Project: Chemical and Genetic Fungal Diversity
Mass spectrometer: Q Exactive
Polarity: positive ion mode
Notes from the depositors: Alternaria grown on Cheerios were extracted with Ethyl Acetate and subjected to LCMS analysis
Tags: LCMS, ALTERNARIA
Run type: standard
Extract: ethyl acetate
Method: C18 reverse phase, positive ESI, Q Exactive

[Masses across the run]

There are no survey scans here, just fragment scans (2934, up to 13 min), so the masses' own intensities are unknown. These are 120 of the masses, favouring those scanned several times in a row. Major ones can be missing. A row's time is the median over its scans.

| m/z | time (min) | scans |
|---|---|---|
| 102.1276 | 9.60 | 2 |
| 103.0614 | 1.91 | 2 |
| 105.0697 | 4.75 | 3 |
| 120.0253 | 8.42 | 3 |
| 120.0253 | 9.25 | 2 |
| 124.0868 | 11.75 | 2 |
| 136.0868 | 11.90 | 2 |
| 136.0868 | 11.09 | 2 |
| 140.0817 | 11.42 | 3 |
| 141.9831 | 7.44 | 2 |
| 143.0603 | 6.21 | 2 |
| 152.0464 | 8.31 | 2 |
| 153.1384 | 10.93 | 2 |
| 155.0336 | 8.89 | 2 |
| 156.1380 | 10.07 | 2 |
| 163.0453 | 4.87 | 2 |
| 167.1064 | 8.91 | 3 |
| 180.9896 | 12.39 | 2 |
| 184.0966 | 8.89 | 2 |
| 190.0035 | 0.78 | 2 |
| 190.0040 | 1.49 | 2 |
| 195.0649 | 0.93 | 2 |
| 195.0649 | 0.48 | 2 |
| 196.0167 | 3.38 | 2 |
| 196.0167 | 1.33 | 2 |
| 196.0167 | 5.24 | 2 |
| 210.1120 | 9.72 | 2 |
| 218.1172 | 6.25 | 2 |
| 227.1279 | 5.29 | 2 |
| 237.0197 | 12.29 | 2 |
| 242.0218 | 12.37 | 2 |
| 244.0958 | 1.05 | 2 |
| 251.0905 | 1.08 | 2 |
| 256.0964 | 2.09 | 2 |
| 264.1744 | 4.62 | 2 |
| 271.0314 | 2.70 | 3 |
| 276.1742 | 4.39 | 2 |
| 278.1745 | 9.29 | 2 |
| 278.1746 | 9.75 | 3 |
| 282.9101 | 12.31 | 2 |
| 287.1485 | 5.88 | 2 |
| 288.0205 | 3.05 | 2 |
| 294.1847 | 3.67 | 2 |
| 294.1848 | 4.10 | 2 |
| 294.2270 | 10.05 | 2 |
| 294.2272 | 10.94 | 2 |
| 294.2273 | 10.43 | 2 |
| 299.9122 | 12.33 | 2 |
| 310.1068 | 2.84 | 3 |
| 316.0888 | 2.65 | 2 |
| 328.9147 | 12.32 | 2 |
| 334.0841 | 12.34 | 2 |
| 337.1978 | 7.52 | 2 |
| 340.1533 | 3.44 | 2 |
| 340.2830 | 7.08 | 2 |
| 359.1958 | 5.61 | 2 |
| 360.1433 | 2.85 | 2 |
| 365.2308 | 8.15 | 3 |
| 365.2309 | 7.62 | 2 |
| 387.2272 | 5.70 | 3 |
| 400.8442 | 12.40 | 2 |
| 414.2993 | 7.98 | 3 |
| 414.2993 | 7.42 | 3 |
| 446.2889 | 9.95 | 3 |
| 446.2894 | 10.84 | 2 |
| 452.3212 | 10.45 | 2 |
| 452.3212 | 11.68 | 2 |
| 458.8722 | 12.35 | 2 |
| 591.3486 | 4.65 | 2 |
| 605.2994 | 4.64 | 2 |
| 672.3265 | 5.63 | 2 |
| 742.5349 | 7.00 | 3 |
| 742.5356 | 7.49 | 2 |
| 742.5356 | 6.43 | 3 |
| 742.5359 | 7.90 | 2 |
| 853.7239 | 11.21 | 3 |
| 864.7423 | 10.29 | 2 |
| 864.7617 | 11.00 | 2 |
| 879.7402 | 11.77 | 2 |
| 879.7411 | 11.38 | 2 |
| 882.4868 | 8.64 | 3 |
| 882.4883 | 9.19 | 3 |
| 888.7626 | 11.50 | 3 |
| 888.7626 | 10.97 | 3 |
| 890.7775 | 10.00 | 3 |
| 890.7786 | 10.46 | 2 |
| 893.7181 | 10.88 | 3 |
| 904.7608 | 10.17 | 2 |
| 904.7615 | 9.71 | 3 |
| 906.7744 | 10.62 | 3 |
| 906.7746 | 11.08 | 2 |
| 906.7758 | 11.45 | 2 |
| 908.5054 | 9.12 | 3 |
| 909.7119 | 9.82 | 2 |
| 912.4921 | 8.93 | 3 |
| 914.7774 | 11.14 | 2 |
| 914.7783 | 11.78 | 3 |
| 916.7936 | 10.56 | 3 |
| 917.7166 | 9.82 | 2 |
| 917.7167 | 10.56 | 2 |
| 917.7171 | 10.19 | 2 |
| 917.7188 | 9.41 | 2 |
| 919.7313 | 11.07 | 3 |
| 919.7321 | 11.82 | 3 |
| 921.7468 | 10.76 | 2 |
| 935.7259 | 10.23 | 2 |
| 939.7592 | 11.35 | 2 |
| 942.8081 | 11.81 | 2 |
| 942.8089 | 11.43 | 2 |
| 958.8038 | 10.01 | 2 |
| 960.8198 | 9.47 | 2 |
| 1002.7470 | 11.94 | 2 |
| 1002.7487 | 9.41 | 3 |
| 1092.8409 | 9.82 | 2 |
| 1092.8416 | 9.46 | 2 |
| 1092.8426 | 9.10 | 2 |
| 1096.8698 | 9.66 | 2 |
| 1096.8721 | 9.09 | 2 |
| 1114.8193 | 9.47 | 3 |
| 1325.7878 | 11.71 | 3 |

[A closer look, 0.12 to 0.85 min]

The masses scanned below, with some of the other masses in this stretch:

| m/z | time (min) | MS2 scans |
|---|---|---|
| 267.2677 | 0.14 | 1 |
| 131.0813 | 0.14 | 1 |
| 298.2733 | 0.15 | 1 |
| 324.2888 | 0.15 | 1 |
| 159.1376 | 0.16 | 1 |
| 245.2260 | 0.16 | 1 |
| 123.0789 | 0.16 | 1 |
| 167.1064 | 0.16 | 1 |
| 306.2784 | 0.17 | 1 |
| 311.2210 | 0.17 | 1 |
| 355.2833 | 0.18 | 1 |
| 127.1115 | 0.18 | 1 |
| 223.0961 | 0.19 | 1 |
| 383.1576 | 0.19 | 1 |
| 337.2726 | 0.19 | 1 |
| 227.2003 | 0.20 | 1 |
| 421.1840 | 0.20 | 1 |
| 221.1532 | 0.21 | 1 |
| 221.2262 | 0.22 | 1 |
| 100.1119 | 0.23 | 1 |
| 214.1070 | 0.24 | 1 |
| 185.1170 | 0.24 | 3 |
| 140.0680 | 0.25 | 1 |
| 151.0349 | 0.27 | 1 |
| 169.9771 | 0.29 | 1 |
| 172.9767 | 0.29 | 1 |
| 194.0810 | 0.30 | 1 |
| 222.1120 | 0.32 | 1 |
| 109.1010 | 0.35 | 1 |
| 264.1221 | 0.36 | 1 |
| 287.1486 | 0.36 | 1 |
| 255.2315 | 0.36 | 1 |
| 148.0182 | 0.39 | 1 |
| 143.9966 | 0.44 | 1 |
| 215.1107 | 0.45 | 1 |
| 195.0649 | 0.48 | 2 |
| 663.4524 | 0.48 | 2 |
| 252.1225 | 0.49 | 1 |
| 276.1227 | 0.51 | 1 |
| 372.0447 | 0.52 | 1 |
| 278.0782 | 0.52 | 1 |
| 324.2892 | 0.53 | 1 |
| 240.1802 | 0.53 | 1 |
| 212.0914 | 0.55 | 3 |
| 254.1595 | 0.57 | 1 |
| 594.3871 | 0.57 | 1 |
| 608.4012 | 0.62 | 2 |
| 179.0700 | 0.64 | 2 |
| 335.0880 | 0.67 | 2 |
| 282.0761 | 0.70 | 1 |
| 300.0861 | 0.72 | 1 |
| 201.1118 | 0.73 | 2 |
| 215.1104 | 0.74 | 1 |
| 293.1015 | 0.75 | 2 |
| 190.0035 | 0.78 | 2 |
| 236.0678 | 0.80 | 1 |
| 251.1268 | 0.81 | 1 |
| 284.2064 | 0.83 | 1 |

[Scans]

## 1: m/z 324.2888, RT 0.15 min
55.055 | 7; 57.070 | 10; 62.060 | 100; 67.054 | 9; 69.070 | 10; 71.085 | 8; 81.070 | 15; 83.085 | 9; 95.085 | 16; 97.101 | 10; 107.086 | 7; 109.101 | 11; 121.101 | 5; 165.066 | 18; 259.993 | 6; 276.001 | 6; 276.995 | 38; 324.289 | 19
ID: NAE 18:2, C20H37NO2, [M+H]+; N-acylethanolamine by its class-specific fragments.
Peak formulas, by exact mass: 324.289: C20H38NO2+ (precursor); 121.101: C9H13+; 109.101: C8H13+; 107.086: C8H11+; 97.101: C7H13+; 95.085: C7H11+; 83.085: C6H11+; 81.070: C6H9+; 71.085: C5H11+; 69.070: C5H9+; 67.054: C5H7+; 62.060: C2H8NO+; 57.070: C4H9+; 55.055: C4H7+

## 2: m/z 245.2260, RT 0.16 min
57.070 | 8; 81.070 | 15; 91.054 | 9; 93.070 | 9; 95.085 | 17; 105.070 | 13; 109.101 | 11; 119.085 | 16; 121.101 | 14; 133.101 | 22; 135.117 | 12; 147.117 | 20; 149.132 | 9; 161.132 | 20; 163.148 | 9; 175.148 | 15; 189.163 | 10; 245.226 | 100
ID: Formula only (level 4): ion C18H29+; adduct uncertain.
Peak formulas, by exact mass: 245.226: C18H29+ (precursor); 189.163: C14H21+ (C4H8 lost); 175.148: C13H19+ (C5H10 lost); 163.148: C12H19+ (C6H10 lost); 161.132: C12H17+ (C6H12 lost); 149.132: C11H17+ (C7H12 lost); 147.117: C11H15+ (C7H14 lost); 135.117: C10H15+ (C8H14 lost); 133.101: C10H13+ (C8H16 lost); 121.101: C9H13+ (C9H16 lost); 119.085: C9H11+ (C9H18 lost); 109.101: C8H13+ (C10H16 lost); 105.070: C8H9+ (C10H20 lost); 95.085: C7H11+ (C11H18 lost); 93.070: C7H9+ (C11H20 lost); 91.054: C7H7+ (C11H22 lost); 81.070: C6H9+ (C12H20 lost); 57.070: C4H9+ (C14H20 lost)

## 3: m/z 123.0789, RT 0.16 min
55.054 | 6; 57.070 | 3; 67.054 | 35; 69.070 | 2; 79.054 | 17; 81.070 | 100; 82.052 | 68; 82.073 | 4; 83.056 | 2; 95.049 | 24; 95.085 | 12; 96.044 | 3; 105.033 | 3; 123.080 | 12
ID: Composition C8H11O+; not identified further. Confidence 0.92.
Peak formulas, by exact mass: 123.080: C8H11O+ (precursor); 95.085: C7H11+ (CO lost); 95.049: C6H7O+ (C2H4 lost); 81.070: C6H9+ (C2H2O lost); 79.054: C6H7+ (C2H4O lost); 67.054: C5H7+ (C3H4O lost); 55.054: C4H7+ (C4H4O lost)

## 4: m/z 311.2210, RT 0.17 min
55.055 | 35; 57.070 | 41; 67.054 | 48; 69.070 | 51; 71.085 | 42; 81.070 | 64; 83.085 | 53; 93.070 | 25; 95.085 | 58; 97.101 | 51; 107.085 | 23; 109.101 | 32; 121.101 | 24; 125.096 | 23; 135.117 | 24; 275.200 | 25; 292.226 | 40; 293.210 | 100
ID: Composition C18H31O4+; not identified further. Confidence 1.00.
Peak formulas, by exact mass: 293.210: C18H29O3+ (H2O lost); 275.200: C18H27O2+ (2 H2O lost); 135.117: C10H15+ (C8H16O4 lost); 125.096: C8H13O+ (C10H18O3 lost); 121.101: C9H13+ (C9H18O4 lost); 109.101: C8H13+; 107.085: C8H11+; 97.101: C7H13+; 95.085: C7H11+; 93.070: C7H9+; 83.085: C6H11+; 81.070: C6H9+; 71.085: C5H11+; 69.070: C5H9+; 67.054: C5H7+; 57.070: C4H9+; 55.055: C4H7+

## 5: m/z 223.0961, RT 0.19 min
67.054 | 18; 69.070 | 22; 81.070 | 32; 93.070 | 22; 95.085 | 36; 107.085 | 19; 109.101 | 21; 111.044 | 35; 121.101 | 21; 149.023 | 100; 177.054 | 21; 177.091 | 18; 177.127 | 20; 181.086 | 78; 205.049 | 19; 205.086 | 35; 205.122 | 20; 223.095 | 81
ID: Composition C12H15O4+; not identified further. Confidence 1.00.
Peak formulas, by exact mass: 223.095: C12H15O4+ (precursor); 205.086: C12H13O3+ (H2O lost); 181.086: C10H13O3+ (C2H2O lost); 177.091: C11H13O2+ (CH2O2 lost); 177.054: C10H9O3+ (C2H6O lost); 149.023: C8H5O3+ (C4H10O lost); 121.101: C9H13+ (C3H2O4 lost); 111.044: C6H7O2+ (C6H8O2 lost); 109.101: C8H13+ (C4H2O4 lost); 107.085: C8H11+ (C4H4O4 lost); 95.085: C7H11+ (C5H4O4 lost); 93.070: C7H9+ (C5H6O4 lost); 81.070: C6H9+ (C6H6O4 lost); 69.070: C5H9+ (C7H6O4 lost); 67.054: C5H7+ (C7H8O4 lost)

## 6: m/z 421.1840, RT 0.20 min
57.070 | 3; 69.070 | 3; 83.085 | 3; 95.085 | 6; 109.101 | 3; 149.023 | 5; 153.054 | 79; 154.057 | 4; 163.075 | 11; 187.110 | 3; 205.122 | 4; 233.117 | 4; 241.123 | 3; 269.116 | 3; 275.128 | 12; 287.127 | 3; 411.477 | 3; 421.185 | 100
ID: Ion C22H29O8+, likely [M+H]+ of C22H28O8; structure open. Confidence 0.91.
Peak formulas, by exact mass: 421.185: C22H29O8+ (precursor); 275.128: C16H19O4+ (C6H10O4 lost); 233.117: C14H17O3+ (C8H12O5 lost); 205.122: C13H17O2+; 163.075: C10H11O2+; 153.054: C8H9O3+; 149.023: C8H5O3+; 95.085: C7H11+
Candidates for C22H28O8 [M+H]+, with the chance of each: Aspertetranone C, Cc1oc(=O)c2c(c1C)OC1(C)C(C2)C(C)C2(O)CC(=O)C(C)(C)C(=O)C2(O)C1O, p=0.08; Emerone A, Cc1oc(=O)c2c(c1C)OC1(C)C(O)C(=O)C3(O)C(C)(C)C(=O)CC3(O)C(C)C1C2, p=0.07; not listed, p=0.85

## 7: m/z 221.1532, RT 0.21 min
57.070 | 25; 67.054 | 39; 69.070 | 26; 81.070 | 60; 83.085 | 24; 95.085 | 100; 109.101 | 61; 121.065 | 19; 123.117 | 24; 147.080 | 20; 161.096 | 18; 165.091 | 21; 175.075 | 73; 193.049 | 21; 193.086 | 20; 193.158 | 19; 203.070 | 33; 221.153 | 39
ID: Composition C14H21O2+; not identified further. Confidence 1.00.
Peak formulas, by exact mass: 221.153: C14H21O2+ (precursor); 193.158: C13H21O+ (CO lost); 165.091: C10H13O2+ (C4H8 lost); 161.096: C11H13O+ (C3H8O lost); 147.080: C10H11O+ (C4H10O lost); 123.117: C9H15+ (C5H6O2 lost); 121.065: C8H9O+ (C6H12O lost); 109.101: C8H13+ (C6H8O2 lost); 95.085: C7H11+ (C7H10O2 lost); 83.085: C6H11+ (C8H10O2 lost); 81.070: C6H9+ (C8H12O2 lost); 69.070: C5H9+ (C9H12O2 lost); 67.054: C5H7+ (C9H14O2 lost); 57.070: C4H9+ (C10H12O2 lost)

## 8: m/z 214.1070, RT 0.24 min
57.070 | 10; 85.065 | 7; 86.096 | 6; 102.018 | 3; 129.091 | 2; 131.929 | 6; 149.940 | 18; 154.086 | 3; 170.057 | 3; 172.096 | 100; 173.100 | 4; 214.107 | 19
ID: Composition C10H16NO4+; not identified further. Confidence 1.00.
Peak formulas, by exact mass: 214.107: C10H16NO4+ (precursor); 172.096: C8H14NO3+ (C2H2O lost); 86.096: C5H12N+ (C5H4O4 lost); 85.065: C5H9O+ (C5H7NO3 lost); 57.070: C4H9+ (C6H7NO4 lost)

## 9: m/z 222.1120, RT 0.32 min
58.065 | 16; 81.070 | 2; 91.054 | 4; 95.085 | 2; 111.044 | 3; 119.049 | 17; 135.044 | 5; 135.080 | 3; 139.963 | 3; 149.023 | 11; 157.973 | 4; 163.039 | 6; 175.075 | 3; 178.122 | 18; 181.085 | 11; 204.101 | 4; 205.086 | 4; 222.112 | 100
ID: Composition C12H16NO3+; not identified further. Confidence 0.99.
Peak formulas, by exact mass: 222.112: C12H16NO3+ (precursor); 205.086: C12H13O3+ (NH3 lost); 204.101: C12H14NO2+ (H2O lost); 181.085: C10H13O3+ (C2H3N lost); 178.122: C11H16NO+ (CO2 lost); 175.075: C11H11O2+ (CH5NO lost); 163.039: C9H7O3+ (C3H9N lost); 149.023: C8H5O3+ (C4H11N lost); 135.080: C9H11O+ (C3H5NO2 lost); 135.044: C8H7O2+ (C4H9NO lost); 119.049: C8H7O+ (C4H9NO2 lost); 111.044: C6H7O2+ (C6H9NO lost); 95.085: C7H11+ (C5H5NO3 lost); 91.054: C7H7+ (C5H9NO3 lost); 81.070: C6H9+ (C6H7NO3 lost); 58.065: C3H8N+ (C9H8O3 lost)

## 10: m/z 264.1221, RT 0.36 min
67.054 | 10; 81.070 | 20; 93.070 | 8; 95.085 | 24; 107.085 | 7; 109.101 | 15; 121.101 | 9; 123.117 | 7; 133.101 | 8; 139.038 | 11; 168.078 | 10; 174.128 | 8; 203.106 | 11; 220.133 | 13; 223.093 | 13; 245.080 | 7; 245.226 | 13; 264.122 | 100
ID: Composition C14H18NO4+; not identified further. Confidence 1.00.
Peak formulas, by exact mass: 264.122: C14H18NO4+ (precursor); 220.133: C13H18NO2+ (CO2 lost); 203.106: C13H15O2+ (CH3NO2 lost); 174.128: C12H16N+ (C2H2O4 lost); 168.078: C9H12O3+•; 139.038: C7H7O3+ (C7H11NO lost); 133.101: C10H13+ (C4H5NO4 lost); 123.117: C9H15+ (C5H3NO4 lost); 121.101: C9H13+ (C5H5NO4 lost); 109.101: C8H13+ (C6H5NO4 lost); 107.085: C8H11+ (C6H7NO4 lost); 95.085: C7H11+ (C7H7NO4 lost); 93.070: C7H9+ (C7H9NO4 lost); 81.070: C6H9+ (C8H9NO4 lost); 67.054: C5H7+ (C9H11NO4 lost)

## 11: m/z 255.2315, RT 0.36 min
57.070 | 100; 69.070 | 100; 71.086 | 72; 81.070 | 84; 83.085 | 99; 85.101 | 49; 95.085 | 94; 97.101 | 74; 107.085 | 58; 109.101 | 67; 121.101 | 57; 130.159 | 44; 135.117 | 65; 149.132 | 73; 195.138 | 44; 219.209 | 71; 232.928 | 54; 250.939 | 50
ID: Composition C16H31O2+; not identified further. Confidence 1.00. Class: Fatty Acyls.
Peak formulas, by exact mass: 219.209: C16H27+ (2 H2O lost); 135.117: C10H15+; 121.101: C9H13+; 109.101: C8H13+ (C8H18O2 lost); 107.085: C8H11+; 97.101: C7H13+ (C9H18O2 lost); 95.085: C7H11+ (C9H20O2 lost); 85.101: C6H13+ (C10H18O2 lost); 83.085: C6H11+ (C10H20O2 lost); 81.070: C6H9+ (C10H22O2 lost); 71.086: C5H11+ (C11H20O2 lost); 69.070: C5H9+ (C11H22O2 lost); 57.070: C4H9+ (C12H22O2 lost)

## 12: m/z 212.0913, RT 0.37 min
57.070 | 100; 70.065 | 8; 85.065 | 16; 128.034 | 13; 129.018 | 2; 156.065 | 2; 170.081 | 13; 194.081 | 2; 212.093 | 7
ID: Composition C10H14NO4+; not identified further. Confidence 1.00.
Peak formulas, by exact mass: 212.093: C10H14NO4+ (precursor); 170.081: C8H12NO3+ (C2H2O lost); 128.034: C5H6NO3+ (C5H8O lost); 85.065: C5H9O+ (C5H5NO3 lost); 70.065: C4H8N+ (C6H6O4 lost); 57.070: C4H9+ (C6H5NO4 lost)

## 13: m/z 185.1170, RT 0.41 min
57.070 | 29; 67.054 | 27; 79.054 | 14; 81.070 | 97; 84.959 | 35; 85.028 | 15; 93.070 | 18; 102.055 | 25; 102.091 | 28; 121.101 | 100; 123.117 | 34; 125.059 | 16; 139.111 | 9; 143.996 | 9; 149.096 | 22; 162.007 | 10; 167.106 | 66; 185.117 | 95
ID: Composition C10H17O3+; not identified further. Confidence 1.00.
Peak formulas, by exact mass: 185.117: C10H17O3+ (precursor); 167.106: C10H15O2+ (H2O lost); 149.096: C10H13O+ (2 H2O lost); 139.111: C9H15O+ (CH2O2 lost); 125.059: C7H9O2+ (C3H8O lost); 123.117: C9H15+ (CH2O3 lost); 121.101: C9H13+ (CH2O2 + H2O lost); 93.070: C7H9+ (C3H8O3 lost); 85.028: C4H5O2+ (C6H12O lost); 81.070: C6H9+ (C4H8O3 lost); 79.054: C6H7+ (C4H10O3 lost); 67.054: C5H7+ (C5H10O3 lost); 57.070: C4H9+ (C6H8O3 lost)

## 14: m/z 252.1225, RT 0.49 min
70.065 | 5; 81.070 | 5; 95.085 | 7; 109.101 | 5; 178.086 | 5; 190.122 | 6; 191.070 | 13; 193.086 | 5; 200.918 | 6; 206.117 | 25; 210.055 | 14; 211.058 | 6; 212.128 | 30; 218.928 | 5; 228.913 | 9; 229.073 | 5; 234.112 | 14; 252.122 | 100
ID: Composition C13H18NO4+; not identified further. Confidence 1.00.
Peak formulas, by exact mass: 252.122: C13H18NO4+ (precursor); 234.112: C13H16NO3+ (H2O lost); 206.117: C12H16NO2+ (CH2O2 lost); 193.086: C11H13O3+ (C2H5NO lost); 191.070: C11H11O3+ (C2H7NO lost); 190.122: C12H16NO+ (CH2O3 lost); 178.086: C10H12NO2+ (C3H6O2 lost); 109.101: C8H13+ (C5H5NO4 lost); 95.085: C7H11+ (C6H7NO4 lost); 81.070: C6H9+ (C7H9NO4 lost); 70.065: C4H8N+ (C9H10O4 lost)

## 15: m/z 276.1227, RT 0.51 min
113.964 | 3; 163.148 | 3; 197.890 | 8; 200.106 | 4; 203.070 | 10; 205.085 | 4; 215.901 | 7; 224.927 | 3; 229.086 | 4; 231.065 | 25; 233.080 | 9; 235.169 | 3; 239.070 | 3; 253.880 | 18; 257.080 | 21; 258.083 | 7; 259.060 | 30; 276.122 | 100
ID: Ion formula probably C15H18NO4+.

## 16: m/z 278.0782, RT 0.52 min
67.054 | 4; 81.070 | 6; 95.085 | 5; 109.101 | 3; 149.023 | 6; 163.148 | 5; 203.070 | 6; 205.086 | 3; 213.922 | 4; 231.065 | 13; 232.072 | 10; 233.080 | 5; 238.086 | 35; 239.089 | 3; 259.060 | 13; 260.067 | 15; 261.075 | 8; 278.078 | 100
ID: Ion C15H13NNaO3+, likely [M+Na]+ of C15H13NO3; structure open. Confidence 0.98.
Peak formulas, by exact mass: 278.078: C15H13NNaO3+ (precursor); 261.075: C15H12NNaO2+•; 260.067: C15H11NNaO2+ (H2O lost); 238.086: C15H12NO2+ (HNaO lost); 233.080: C14H12NNaO+•; 232.072: C14H11NNaO+ (CH2O2 lost); 231.065: C14H10NNaO+•; 203.070: C12H11O3+ (C3H2NNa lost); 149.023: C8H5O3+ (C7H8NNa lost); 81.070: C6H9+ (C9H4NNaO3 lost); 67.054: C5H7+

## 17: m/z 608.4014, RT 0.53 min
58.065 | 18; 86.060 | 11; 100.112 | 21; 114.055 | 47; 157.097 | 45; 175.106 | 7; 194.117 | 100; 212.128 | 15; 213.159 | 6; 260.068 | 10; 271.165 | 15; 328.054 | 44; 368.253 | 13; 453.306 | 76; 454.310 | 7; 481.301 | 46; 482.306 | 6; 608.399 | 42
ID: Ion C31H54N5O7+, likely [M+H]+ of C31H53N5O7; structure open. Confidence 0.98. Class: Peptidomimetics.
Peak formulas, by exact mass: 608.399: C31H54N5O7+ (precursor); 481.301: C24H41N4O6+ (C7H13NO lost); 453.306: C23H41N4O5+ (C8H13NO2 lost); 368.253: C19H34N3O4+; 271.165: C13H23N2O4+; 260.068: C14H12O5+•; 213.159: C11H21N2O2+; 212.128: C11H18NO3+; 194.117: C11H16NO2+; 157.097: C7H13N2O2+; 114.055: C5H8NO2+; 100.112: C6H14N+; 86.060: C4H8NO+; 58.065: C3H8N+
Candidates for C31H53N5O7 [M+H]+, with the chance of each: CCC(C)C1NC(=O)C2CCCN2C(=O)C(C(C)CC)OC(=O)CCNC(=O)C(C)N(C)C(=O)C(C(C)CC)N(C)C1=O, p=0.07; CCC(C)C1N=C(O)C2CCCN2C(=O)C(CC(C)C)OC(=O)CCN=C(O)C(C)N(C)C(=O)C(C(C)CC)N(C)C1=O, p=0.06; not listed, p=0.87

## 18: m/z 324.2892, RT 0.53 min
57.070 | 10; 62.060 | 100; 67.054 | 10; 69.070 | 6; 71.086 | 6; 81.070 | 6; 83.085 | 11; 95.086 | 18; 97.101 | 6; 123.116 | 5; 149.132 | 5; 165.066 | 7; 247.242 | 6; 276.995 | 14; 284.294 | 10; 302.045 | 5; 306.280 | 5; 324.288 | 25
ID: Fragments are those of a N-acylethanolamine. Mass fits NAE 18:2, C20H37NO2, as [M+H]+. Double-bond position and branching are not determined.
Peak formulas, by exact mass: 324.288: C20H38NO2+ (precursor); 247.242: C18H31+ (C2H7NO2 lost); 149.132: C11H17+ (C9H21NO2 lost); 123.116: C9H15+; 97.101: C7H13+; 95.086: C7H11+; 83.085: C6H11+; 81.070: C6H9+; 71.086: C5H11+; 69.070: C5H9+; 67.054: C5H7+; 62.060: C2H8NO+; 57.070: C4H9+

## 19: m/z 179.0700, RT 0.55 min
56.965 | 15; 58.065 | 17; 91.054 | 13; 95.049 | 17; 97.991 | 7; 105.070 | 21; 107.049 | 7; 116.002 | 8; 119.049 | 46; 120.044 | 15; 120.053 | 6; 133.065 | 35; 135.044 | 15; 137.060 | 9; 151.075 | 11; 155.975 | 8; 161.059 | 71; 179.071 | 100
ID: Ion C10H11O3+, likely [M+H]+ of C10H10O3; structure open. Confidence 0.88.
Peak formulas, by exact mass: 179.071: C10H11O3+ (precursor); 161.059: C10H9O2+ (H2O lost); 151.075: C9H11O2+ (CO lost); 137.060: C8H9O2+ (C2H2O lost); 135.044: C8H7O2+ (C2H4O lost); 133.065: C9H9O+ (CH2O2 lost); 119.049: C8H7O+ (C2H4O2 lost); 107.049: C7H7O+ (C3H4O2 lost); 105.070: C8H9+ (C2H2O3 lost); 95.049: C6H7O+ (C4H4O2 lost); 91.054: C7H7+ (C3H4O3 lost)

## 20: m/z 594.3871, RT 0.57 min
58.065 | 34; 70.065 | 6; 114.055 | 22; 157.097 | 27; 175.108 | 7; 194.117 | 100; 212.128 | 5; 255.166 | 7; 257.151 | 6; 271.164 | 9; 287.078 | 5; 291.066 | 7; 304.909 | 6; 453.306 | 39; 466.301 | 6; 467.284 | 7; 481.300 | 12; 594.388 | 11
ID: Ion C30H52N5O7+, likely [M+H]+ of C30H51N5O7; structure open. Confidence 0.96. Class: Peptidomimetics.
Peak formulas, by exact mass: 594.388: C30H52N5O7+ (precursor); 481.300: C24H41N4O6+ (C6H11NO lost); 466.301: C23H40N5O5+ (C7H12O2 lost); 453.306: C23H41N4O5+ (C7H11NO2 lost); 271.164: C13H23N2O4+; 255.166: C8H23N4O5+; 212.128: C11H18NO3+; 194.117: C11H16NO2+; 175.108: C7H15N2O3+; 157.097: C7H13N2O2+; 114.055: C5H8NO2+; 70.065: C4H8N+; 58.065: C3H8N+

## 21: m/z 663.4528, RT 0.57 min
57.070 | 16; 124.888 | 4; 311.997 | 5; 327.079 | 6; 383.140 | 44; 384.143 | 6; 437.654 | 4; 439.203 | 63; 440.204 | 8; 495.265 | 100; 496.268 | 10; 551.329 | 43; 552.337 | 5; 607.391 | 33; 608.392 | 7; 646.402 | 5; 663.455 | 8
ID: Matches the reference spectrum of Tris(2,4-di-tert-butylphenyl)phosphate. Formula C42H63O4P, ion [M+H]+, structure O(c1ccc(C(C)(C)C)cc1C(C)(C)C)P(=O)(Oc1ccc(C(C)(C)C)cc1C(C)(C)C)Oc1ccc(C(C)(C)C)cc1C(C)(C)C. Belongs to Organic phosphoric acids and derivatives.
Peak formulas, by exact mass: 663.455: C42H64O4P+ (precursor); 607.391: C38H56O4P+ (C4H8 lost); 551.329: C34H48O4P+ (C8H16 lost); 495.265: C30H40O4P+ (C12H24 lost); 439.203: C26H32O4P+; 383.140: C22H24O4P+

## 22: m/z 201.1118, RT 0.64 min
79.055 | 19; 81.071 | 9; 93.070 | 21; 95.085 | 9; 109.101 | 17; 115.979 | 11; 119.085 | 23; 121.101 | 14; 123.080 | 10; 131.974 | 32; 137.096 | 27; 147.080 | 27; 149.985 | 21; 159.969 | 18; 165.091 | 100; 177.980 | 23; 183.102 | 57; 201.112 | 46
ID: Ion C10H17O4+, likely [M+H]+ of C10H16O4; structure open. Confidence 0.90.
Peak formulas, by exact mass: 201.112: C10H17O4+ (precursor); 183.102: C10H15O3+ (H2O lost); 165.091: C10H13O2+ (2 H2O lost); 147.080: C10H11O+ (3 H2O lost); 137.096: C9H13O+ (CH2O2 + H2O lost); 123.080: C8H11O+ (C2H6O3 lost); 121.101: C9H13+ (CH4O4 lost); 119.085: C9H11+; 109.101: C8H13+ (C2H4O4 lost); 95.085: C7H11+ (C3H6O4 lost); 93.070: C7H9+ (C3H8O4 lost); 81.071: C6H9+ (C4H8O4 lost)

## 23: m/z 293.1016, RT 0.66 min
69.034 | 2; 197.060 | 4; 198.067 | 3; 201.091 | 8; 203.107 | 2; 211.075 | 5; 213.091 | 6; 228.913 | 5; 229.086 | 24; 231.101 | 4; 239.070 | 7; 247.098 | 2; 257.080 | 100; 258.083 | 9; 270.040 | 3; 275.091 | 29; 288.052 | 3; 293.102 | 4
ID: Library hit: Altenuene; C15H16O6; [M+H]+; COc1cc(O)c2c(c1)C1=CC(O)C(O)CC1(C)OC2=O. Class: Organoheterocyclic compounds / Benzopyrans.
Peak formulas, by exact mass: 293.102: C15H17O6+ (precursor); 275.091: C15H15O5+ (H2O lost); 257.080: C15H13O4+ (2 H2O lost); 239.070: C15H11O3+ (3 H2O lost); 231.101: C14H15O3+ (CH2O3 lost); 229.086: C14H13O3+ (CH2O2 + H2O lost); 213.091: C14H13O2+ (CH4O4 lost); 211.075: C14H11O2+; 203.107: C13H15O2+ (C2H2O4 lost); 201.091: C13H13O2+ (C2H4O4 lost); 197.060: C13H9O2+; 69.034: C4H5O+

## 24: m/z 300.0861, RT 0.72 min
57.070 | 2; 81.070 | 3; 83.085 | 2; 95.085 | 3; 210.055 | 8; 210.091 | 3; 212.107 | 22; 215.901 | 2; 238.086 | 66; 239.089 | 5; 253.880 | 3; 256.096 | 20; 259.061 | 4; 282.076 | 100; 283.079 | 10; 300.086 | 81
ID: Ion C16H14NO5+, likely [M+H]+ of C16H13NO5; structure open. Confidence 0.91.
Peak formulas, by exact mass: 300.086: C16H14NO5+ (precursor); 282.076: C16H12NO4+ (H2O lost); 256.096: C15H14NO3+ (CO2 lost); 238.086: C15H12NO2+ (CH2O3 lost); 212.107: C14H14NO+ (C2O4 lost); 210.055: C13H8NO2+ (C3H6O3 lost)

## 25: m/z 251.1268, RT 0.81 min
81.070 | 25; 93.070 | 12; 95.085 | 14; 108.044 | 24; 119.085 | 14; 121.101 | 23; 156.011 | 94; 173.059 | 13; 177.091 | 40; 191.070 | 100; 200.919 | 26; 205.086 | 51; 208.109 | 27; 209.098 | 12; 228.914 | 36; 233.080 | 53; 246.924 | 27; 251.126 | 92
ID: Composition C14H19O4+; not identified further. Confidence 0.99.
Peak formulas, by exact mass: 251.126: C14H19O4+ (precursor); 208.109: C12H16O3+•; 205.086: C12H13O3+ (C2H6O lost); 191.070: C11H11O3+ (C3H8O lost); 177.091: C11H13O2+ (C3H6O2 lost); 173.059: C11H9O2+; 121.101: C9H13+ (C5H6O4 lost); 119.085: C9H11+ (C5H8O4 lost); 95.085: C7H11+ (C7H8O4 lost); 93.070: C7H9+ (C7H10O4 lost); 81.070: C6H9+ (C8H10O4 lost)

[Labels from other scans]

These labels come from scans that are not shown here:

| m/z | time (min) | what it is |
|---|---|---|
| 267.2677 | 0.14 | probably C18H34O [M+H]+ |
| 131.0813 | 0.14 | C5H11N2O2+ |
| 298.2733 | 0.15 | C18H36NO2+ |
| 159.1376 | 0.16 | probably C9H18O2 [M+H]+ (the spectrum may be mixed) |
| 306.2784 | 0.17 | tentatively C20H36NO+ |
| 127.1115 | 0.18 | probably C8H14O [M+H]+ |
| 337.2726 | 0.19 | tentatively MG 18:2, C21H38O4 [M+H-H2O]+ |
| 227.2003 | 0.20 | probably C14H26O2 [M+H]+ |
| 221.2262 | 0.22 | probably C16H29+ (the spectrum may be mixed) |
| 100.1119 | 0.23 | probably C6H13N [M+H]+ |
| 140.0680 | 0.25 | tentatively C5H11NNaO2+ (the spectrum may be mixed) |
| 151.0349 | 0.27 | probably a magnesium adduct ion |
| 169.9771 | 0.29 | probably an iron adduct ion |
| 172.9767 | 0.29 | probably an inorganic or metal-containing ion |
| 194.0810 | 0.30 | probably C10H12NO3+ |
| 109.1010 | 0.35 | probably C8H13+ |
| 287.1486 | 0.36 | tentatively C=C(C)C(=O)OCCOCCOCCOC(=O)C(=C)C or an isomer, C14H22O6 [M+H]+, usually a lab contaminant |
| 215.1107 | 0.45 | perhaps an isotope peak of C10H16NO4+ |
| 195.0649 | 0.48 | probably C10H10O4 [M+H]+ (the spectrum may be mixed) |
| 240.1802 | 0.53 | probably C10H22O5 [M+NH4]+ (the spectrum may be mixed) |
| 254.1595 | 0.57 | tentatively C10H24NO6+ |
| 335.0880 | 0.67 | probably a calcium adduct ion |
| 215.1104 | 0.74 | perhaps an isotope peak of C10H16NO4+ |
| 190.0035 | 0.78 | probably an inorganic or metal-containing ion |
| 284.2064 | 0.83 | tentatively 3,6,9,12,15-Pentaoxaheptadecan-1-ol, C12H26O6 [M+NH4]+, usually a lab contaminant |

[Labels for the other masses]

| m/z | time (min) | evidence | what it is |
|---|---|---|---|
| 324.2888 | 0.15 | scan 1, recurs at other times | NAE 18:2, C20H37NO2 [M+H]+ (perhaps background, or a peak's tail) |
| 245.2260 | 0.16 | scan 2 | C18H29+ |
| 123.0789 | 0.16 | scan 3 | C8H11O+ |
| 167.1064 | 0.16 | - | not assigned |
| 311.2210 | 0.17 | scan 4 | C18H31O4+ |
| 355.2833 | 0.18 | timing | probably [M+H]+ of the molecule that gives 337.2726 (tentatively MG 18:2) |
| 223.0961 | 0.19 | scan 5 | C12H15O4+ |
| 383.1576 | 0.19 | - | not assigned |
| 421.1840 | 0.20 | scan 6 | probably C22H28O8 [M+H]+ |
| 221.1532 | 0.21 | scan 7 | C14H21O2+ |
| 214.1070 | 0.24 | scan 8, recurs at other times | C10H16NO4+ (perhaps background, or a peak's tail) |
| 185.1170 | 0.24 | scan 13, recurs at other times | C10H17O3+ (perhaps background, or a peak's tail) |
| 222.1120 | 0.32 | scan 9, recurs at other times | C12H16NO3+ (perhaps background, or a peak's tail) |
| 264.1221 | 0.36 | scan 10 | C14H18NO4+ |
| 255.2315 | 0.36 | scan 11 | C16H31O2+ |
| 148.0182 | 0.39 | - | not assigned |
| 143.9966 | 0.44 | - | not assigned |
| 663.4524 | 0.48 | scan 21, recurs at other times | putatively Tris(2,4-di-tert-butylphenyl)phosphate, C42H63O4P [M+H]+, usually a lab contaminant (perhaps background, or a peak's tail) |
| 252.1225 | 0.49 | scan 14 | C13H18NO4+ |
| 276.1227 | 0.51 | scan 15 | tentatively C15H18NO4+ |
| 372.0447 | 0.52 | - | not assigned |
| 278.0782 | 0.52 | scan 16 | probably C15H13NO3 [M+Na]+ |
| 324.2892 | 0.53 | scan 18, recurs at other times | NAE 18:2, C20H37NO2 [M+H]+ (perhaps background, or a peak's tail) |
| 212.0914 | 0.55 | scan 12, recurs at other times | C10H14NO4+ (perhaps background, or a peak's tail) |
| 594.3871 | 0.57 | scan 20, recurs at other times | probably C30H51N5O7 [M+H]+ (perhaps background, or a peak's tail) |
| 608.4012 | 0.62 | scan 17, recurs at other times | probably C31H53N5O7 [M+H]+ (perhaps background, or a peak's tail) |
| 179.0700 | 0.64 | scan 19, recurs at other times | probably C10H10O3 [M+H]+ (perhaps background, or a peak's tail) |
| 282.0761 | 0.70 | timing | probably [M+H-H2O]+ of the molecule that gives 300.0861 (C16H13NO5) |
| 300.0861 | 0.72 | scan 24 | probably C16H13NO5 [M+H]+ |
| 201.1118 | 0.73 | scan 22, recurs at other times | probably C10H16O4 [M+H]+ (perhaps background, or a peak's tail) |
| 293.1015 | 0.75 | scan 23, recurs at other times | putatively Altenuene, C15H16O6 [M+H]+ (perhaps background, or a peak's tail) |
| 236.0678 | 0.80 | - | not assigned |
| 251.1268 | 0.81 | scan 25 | C14H19O4+ |

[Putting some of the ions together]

- At 0.19 min, 2 masses probably come from one molecule, tentatively MG 18:2 (C21H38O4): 337.2726 [M+H-H2O]+ and 355.2833 [M+H]+.
- At 0.72 min, 2 masses probably come from one molecule, C16H13NO5: 300.0861 [M+H]+ and 282.0761 [M+H-H2O]+.